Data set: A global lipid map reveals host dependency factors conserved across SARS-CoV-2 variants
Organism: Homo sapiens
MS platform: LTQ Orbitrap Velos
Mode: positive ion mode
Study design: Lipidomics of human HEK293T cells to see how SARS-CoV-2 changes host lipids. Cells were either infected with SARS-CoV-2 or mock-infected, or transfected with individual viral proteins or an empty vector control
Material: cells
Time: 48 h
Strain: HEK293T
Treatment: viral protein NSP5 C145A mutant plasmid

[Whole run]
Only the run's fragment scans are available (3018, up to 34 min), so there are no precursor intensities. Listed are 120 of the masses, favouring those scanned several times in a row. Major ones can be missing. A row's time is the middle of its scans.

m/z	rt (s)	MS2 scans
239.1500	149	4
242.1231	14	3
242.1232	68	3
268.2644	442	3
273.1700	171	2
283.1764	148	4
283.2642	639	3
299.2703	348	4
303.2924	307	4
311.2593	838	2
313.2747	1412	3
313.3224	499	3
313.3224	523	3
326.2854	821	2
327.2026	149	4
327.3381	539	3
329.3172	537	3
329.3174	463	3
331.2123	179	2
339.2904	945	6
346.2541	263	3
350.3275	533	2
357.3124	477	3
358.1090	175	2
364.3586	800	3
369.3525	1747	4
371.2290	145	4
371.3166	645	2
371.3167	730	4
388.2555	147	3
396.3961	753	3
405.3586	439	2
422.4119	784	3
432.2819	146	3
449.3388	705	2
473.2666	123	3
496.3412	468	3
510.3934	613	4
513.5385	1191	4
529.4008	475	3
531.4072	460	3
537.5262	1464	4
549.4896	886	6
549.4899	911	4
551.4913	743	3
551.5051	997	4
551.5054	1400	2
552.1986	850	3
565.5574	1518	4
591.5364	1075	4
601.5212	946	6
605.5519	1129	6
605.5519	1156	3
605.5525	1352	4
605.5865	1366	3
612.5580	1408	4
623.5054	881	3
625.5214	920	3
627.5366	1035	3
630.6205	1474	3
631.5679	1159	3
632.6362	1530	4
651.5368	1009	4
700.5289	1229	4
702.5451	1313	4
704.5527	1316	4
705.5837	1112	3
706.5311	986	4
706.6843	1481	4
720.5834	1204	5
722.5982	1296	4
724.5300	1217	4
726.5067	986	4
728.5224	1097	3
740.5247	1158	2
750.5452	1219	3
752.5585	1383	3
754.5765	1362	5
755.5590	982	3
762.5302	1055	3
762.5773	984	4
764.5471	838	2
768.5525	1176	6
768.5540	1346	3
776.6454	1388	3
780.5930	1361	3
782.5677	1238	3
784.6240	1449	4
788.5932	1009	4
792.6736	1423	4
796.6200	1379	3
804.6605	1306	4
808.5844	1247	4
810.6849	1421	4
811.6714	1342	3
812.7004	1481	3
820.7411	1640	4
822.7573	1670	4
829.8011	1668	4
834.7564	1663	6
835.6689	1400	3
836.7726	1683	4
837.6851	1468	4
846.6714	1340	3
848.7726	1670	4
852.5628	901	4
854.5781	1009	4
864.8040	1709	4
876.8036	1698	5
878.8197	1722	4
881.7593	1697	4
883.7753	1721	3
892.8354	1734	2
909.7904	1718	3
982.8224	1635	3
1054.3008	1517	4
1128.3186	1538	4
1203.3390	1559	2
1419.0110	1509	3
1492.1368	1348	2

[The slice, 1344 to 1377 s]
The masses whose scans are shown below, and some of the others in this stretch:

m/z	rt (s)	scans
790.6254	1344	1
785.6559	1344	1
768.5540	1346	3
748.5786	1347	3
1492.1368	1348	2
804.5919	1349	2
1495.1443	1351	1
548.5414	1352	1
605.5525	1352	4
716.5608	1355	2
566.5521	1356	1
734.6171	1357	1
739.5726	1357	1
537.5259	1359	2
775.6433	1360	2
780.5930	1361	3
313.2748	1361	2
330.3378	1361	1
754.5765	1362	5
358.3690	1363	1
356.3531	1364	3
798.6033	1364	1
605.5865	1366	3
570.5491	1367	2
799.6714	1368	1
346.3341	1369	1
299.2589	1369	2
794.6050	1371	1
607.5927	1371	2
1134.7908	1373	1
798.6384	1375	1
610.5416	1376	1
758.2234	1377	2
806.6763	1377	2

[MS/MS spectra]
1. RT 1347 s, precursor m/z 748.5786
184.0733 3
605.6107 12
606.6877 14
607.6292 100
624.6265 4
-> Ion formula probably C41H81NO8P+. The selected precursor is its M+2 isotope peak.

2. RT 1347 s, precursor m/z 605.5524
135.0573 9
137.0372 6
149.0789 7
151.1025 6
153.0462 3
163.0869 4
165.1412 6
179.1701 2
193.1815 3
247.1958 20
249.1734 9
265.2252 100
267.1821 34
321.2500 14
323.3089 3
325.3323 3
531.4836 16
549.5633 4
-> Composition C39H73O4+; not identified further. This scan alone may not settle the call. Much of the strong signal is not assigned to this ion.

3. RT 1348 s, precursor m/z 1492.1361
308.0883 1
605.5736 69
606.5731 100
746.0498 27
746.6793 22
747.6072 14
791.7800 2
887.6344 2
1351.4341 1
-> Ion formula probably C82H161N2O16P2+. This ion alone may not settle the call. Much of the strong signal is not assigned to this ion.

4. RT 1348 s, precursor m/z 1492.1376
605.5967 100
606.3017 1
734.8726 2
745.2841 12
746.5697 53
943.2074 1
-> Ion formula probably C82H161N2O16P2+. This ion alone may not settle the call. Much of the strong signal is not assigned to this ion.

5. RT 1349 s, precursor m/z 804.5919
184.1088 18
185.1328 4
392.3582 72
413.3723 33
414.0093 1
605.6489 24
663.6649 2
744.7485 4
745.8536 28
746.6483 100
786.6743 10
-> Composition C47H83NO7P+; not identified further. This scan alone may not settle the call. Much of the strong signal is not assigned to this ion.

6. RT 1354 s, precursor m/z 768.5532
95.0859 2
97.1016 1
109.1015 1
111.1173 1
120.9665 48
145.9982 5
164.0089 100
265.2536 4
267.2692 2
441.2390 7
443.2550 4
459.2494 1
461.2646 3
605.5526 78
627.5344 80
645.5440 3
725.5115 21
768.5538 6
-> [M+Na]+ of PE 36:1, C41H80NO8P.
Peak assignments: 145.9982 C2H6NNaO3P+; 164.0089 C2H8NNaO4P+; 441.2390 C21H39NaO6P+; 605.5526 C39H73O4+; 627.5344 C39H72NaO4+; 725.5115 C39H75NaO8P+; 768.5538 C41H80NNaO8P+ (precursor)

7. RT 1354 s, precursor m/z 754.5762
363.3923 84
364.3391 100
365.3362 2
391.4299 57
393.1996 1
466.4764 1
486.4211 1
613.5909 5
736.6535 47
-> Ion formula probably C43H81NO7P+. This scan alone may not settle the call. Much of the strong signal is not assigned to this ion.

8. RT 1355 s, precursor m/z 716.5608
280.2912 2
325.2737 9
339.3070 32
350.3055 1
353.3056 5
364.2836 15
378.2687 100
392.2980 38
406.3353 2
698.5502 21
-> Ion formula probably C40H79NO7P+. This scan alone may not settle the call.
Peak assignments: 353.3056 C22H41O3+; 698.5502 C40H77NO6P+

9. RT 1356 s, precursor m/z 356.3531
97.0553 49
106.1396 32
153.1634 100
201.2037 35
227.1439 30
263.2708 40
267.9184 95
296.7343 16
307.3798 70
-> Ion formula probably C22H46NO2+. Much of the strong signal is not assigned to this ion.

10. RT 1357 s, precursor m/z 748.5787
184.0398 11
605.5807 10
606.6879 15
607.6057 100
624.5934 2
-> Formula candidates: C41H84NO6P2+ 0.51.

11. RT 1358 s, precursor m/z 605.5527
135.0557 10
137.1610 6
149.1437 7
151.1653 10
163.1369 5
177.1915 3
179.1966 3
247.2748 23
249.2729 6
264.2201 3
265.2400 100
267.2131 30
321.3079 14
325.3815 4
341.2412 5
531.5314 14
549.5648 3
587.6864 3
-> Ion formula probably C39H73O4+. This scan alone may not settle the call. Much of the strong signal is not assigned to this ion.

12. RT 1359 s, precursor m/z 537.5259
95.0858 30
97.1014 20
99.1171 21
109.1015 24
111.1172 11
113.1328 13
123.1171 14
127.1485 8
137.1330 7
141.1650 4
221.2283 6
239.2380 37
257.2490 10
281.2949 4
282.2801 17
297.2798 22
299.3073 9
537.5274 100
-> Formula candidates: C35H69O3+ 0.78. The first would be C35H68O3 as [M+H]+. If C35H69O3+: fragment formulas: 297.2798 C19H37O2+, 257.2490 C16H33O2+, 239.2380 C16H31O+, 141.1650 C10H21+, 137.1330 C10H17+, 127.1485 C9H19+, 123.1171 C9H15+, 113.1328 C8H17+, 111.1172 C8H15+, 109.1015 C8H13+, 99.1171 C7H15+, 97.1014 C7H13+, 95.0858 C7H11+.

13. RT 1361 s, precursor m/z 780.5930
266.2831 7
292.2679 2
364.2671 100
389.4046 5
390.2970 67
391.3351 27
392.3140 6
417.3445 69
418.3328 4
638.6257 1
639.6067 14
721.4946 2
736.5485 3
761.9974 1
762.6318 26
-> Ion formula probably C45H83NO7P+. This scan alone may not settle the call.

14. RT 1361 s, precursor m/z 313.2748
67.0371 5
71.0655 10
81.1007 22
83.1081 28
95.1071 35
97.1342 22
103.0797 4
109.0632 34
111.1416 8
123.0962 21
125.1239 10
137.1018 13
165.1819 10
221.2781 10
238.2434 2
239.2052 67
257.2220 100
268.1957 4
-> Composition C19H37O3+; not identified further. This scan alone may not settle the call. Much of the strong signal is not assigned to this ion.

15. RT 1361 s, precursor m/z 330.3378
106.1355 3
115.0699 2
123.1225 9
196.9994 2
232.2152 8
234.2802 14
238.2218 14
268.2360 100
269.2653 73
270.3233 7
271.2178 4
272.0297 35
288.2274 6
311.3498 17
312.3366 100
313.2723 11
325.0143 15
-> Ion formula probably C20H44NO2+. Much of the strong signal is not assigned to this ion.

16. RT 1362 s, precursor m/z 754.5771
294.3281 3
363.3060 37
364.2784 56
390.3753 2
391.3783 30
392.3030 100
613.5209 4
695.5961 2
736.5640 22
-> Ion formula probably C43H81NO7P+.

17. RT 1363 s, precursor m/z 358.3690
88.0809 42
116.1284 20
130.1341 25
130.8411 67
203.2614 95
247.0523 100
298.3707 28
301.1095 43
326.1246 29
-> Ion formula probably C22H48NO2+. Much of the strong signal is not assigned to this ion.

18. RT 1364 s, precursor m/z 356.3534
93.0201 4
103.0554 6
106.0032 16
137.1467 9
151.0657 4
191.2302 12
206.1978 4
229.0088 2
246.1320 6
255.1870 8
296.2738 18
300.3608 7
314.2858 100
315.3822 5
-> Composition C22H46NO2+; not identified further. Much of the strong signal is not assigned to this ion.

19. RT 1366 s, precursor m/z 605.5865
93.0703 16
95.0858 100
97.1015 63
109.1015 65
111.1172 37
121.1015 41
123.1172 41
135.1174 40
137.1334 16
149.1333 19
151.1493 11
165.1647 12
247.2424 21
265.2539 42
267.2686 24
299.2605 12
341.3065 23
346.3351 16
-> Likely inorganic or metal-containing ion. This scan alone may not settle the call.

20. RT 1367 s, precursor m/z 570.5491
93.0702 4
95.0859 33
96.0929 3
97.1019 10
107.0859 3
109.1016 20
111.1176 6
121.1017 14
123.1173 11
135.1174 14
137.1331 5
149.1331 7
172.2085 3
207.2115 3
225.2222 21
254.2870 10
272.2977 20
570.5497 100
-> Fragments with one fitting formula: 149.1331 C11H17+, 137.1331 C10H17+, 135.1174 C10H15+, 123.1173 C9H15+, 121.1017 C9H13+, 111.1176 C8H15+, 109.1016 C8H13+, 107.0859 C8H11+, 97.1019 C7H13+, 95.0859 C7H11+, 93.0702 C7H9+.

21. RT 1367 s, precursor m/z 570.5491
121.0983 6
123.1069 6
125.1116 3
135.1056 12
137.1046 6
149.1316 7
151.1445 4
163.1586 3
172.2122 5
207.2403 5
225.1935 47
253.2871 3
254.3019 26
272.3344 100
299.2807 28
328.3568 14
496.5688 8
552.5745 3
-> Ion formula probably C35H72NO4+. This scan alone may not settle the call. Much of the strong signal is not assigned to this ion.

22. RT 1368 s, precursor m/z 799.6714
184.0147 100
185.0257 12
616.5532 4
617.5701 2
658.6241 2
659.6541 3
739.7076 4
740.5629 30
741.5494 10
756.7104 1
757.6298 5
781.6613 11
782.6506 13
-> Tentatively the lipid PE-Cer 44:2;O2 (C46H91N2O6P, [M+H]+). This scan alone may not settle the call.
Peak assignments: 781.6613 C46H90N2O5P+

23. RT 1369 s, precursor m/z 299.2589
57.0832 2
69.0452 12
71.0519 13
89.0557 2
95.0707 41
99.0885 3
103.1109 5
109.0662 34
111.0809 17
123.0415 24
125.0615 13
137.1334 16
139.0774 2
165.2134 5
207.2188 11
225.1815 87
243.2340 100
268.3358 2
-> Likely formula C18H34O3 ([M+H]+, ion C18H35O3+).

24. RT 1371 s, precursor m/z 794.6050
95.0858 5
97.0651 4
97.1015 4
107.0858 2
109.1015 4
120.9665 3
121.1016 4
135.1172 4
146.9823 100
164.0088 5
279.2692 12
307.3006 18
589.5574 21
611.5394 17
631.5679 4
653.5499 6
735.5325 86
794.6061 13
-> Tentatively the lipid PC O-36:2 (C44H86NO7P, [M+Na]+).
Peak assignments: 95.0858 C7H11+; 121.1016 C9H13+; 135.1172 C10H15+; 146.9823 C2H5NaO4P+; 164.0088 C2H8NNaO4P+; 279.2692 C19H35O+; 307.3006 C21H39O+; 589.5574 C39H73O3+; 611.5394 C39H72NaO3+; 735.5325 C41H77NaO7P+; 794.6061 C44H86NNaO7P+ (precursor)

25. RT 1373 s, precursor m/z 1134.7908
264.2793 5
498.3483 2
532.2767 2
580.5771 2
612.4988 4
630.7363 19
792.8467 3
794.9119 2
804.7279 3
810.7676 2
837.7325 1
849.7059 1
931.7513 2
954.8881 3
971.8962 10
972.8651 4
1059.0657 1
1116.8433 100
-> Ion formula probably C60H112NO18+. This scan alone may not settle the call.

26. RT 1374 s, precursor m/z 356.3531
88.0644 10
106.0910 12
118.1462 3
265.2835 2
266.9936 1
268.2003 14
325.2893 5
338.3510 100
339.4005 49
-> Ion formula probably C22H46NO2+. Much of the strong signal is not assigned to this ion.

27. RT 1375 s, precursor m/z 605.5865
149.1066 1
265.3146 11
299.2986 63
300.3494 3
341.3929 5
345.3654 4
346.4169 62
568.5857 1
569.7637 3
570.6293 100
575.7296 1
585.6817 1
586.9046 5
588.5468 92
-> Likely inorganic or metal-containing ion. This scan alone may not settle the call.

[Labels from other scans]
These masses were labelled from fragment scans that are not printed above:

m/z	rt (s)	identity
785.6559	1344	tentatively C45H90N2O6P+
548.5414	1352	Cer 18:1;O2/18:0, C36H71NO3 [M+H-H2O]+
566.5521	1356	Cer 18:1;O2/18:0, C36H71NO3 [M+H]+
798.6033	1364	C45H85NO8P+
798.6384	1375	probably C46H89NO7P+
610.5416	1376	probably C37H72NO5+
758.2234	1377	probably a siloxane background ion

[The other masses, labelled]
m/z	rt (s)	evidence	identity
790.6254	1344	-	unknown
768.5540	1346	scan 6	PE 36:1, C41H80NO8P [M+Na]+
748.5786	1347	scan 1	perhaps an isotope peak of C41H81NO8P+
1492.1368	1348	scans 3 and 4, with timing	probably [2M+H]+ of the molecule that gives 768.5540 (PE 36:1)
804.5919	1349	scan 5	probably C47H83NO7P+ (the spectrum may be mixed)
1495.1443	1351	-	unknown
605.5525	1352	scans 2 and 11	probably C39H73O4+ (the spectrum may be mixed)
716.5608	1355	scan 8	tentatively C40H79NO7P+
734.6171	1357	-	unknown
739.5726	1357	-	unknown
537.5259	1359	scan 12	unknown
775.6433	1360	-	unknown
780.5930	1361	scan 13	tentatively C45H83NO7P+
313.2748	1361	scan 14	probably C19H37O3+ (the spectrum may be mixed)
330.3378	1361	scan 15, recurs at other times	tentatively C20H44NO2+ (the spectrum may be mixed) (perhaps background, or a peak's tail)
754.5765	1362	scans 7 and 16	tentatively C43H81NO7P+ (the spectrum may be mixed)
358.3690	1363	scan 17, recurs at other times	tentatively C22H48NO2+ (the spectrum may be mixed) (perhaps background, or a peak's tail)
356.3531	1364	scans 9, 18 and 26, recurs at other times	tentatively C22H46NO2+ (the spectrum may be mixed) (perhaps background, or a peak's tail)
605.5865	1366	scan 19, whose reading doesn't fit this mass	unknown
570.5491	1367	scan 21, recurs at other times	tentatively C35H72NO4+ (the spectrum may be mixed) (perhaps background, or a peak's tail)
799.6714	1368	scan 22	tentatively PE-Cer 44:2;O2, C46H91N2O6P [M+H]+
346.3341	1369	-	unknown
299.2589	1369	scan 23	probably C18H34O3 [M+H]+
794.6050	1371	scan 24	tentatively PC O-36:2, C44H86NO7P [M+Na]+
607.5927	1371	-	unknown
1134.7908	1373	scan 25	tentatively C60H112NO18+
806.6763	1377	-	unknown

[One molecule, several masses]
- At 1346 s, 2 masses probably come from one molecule, PE 36:1 (C41H80NO8P): 768.5540 [M+Na]+ and 1492.1368 [2M+H]+.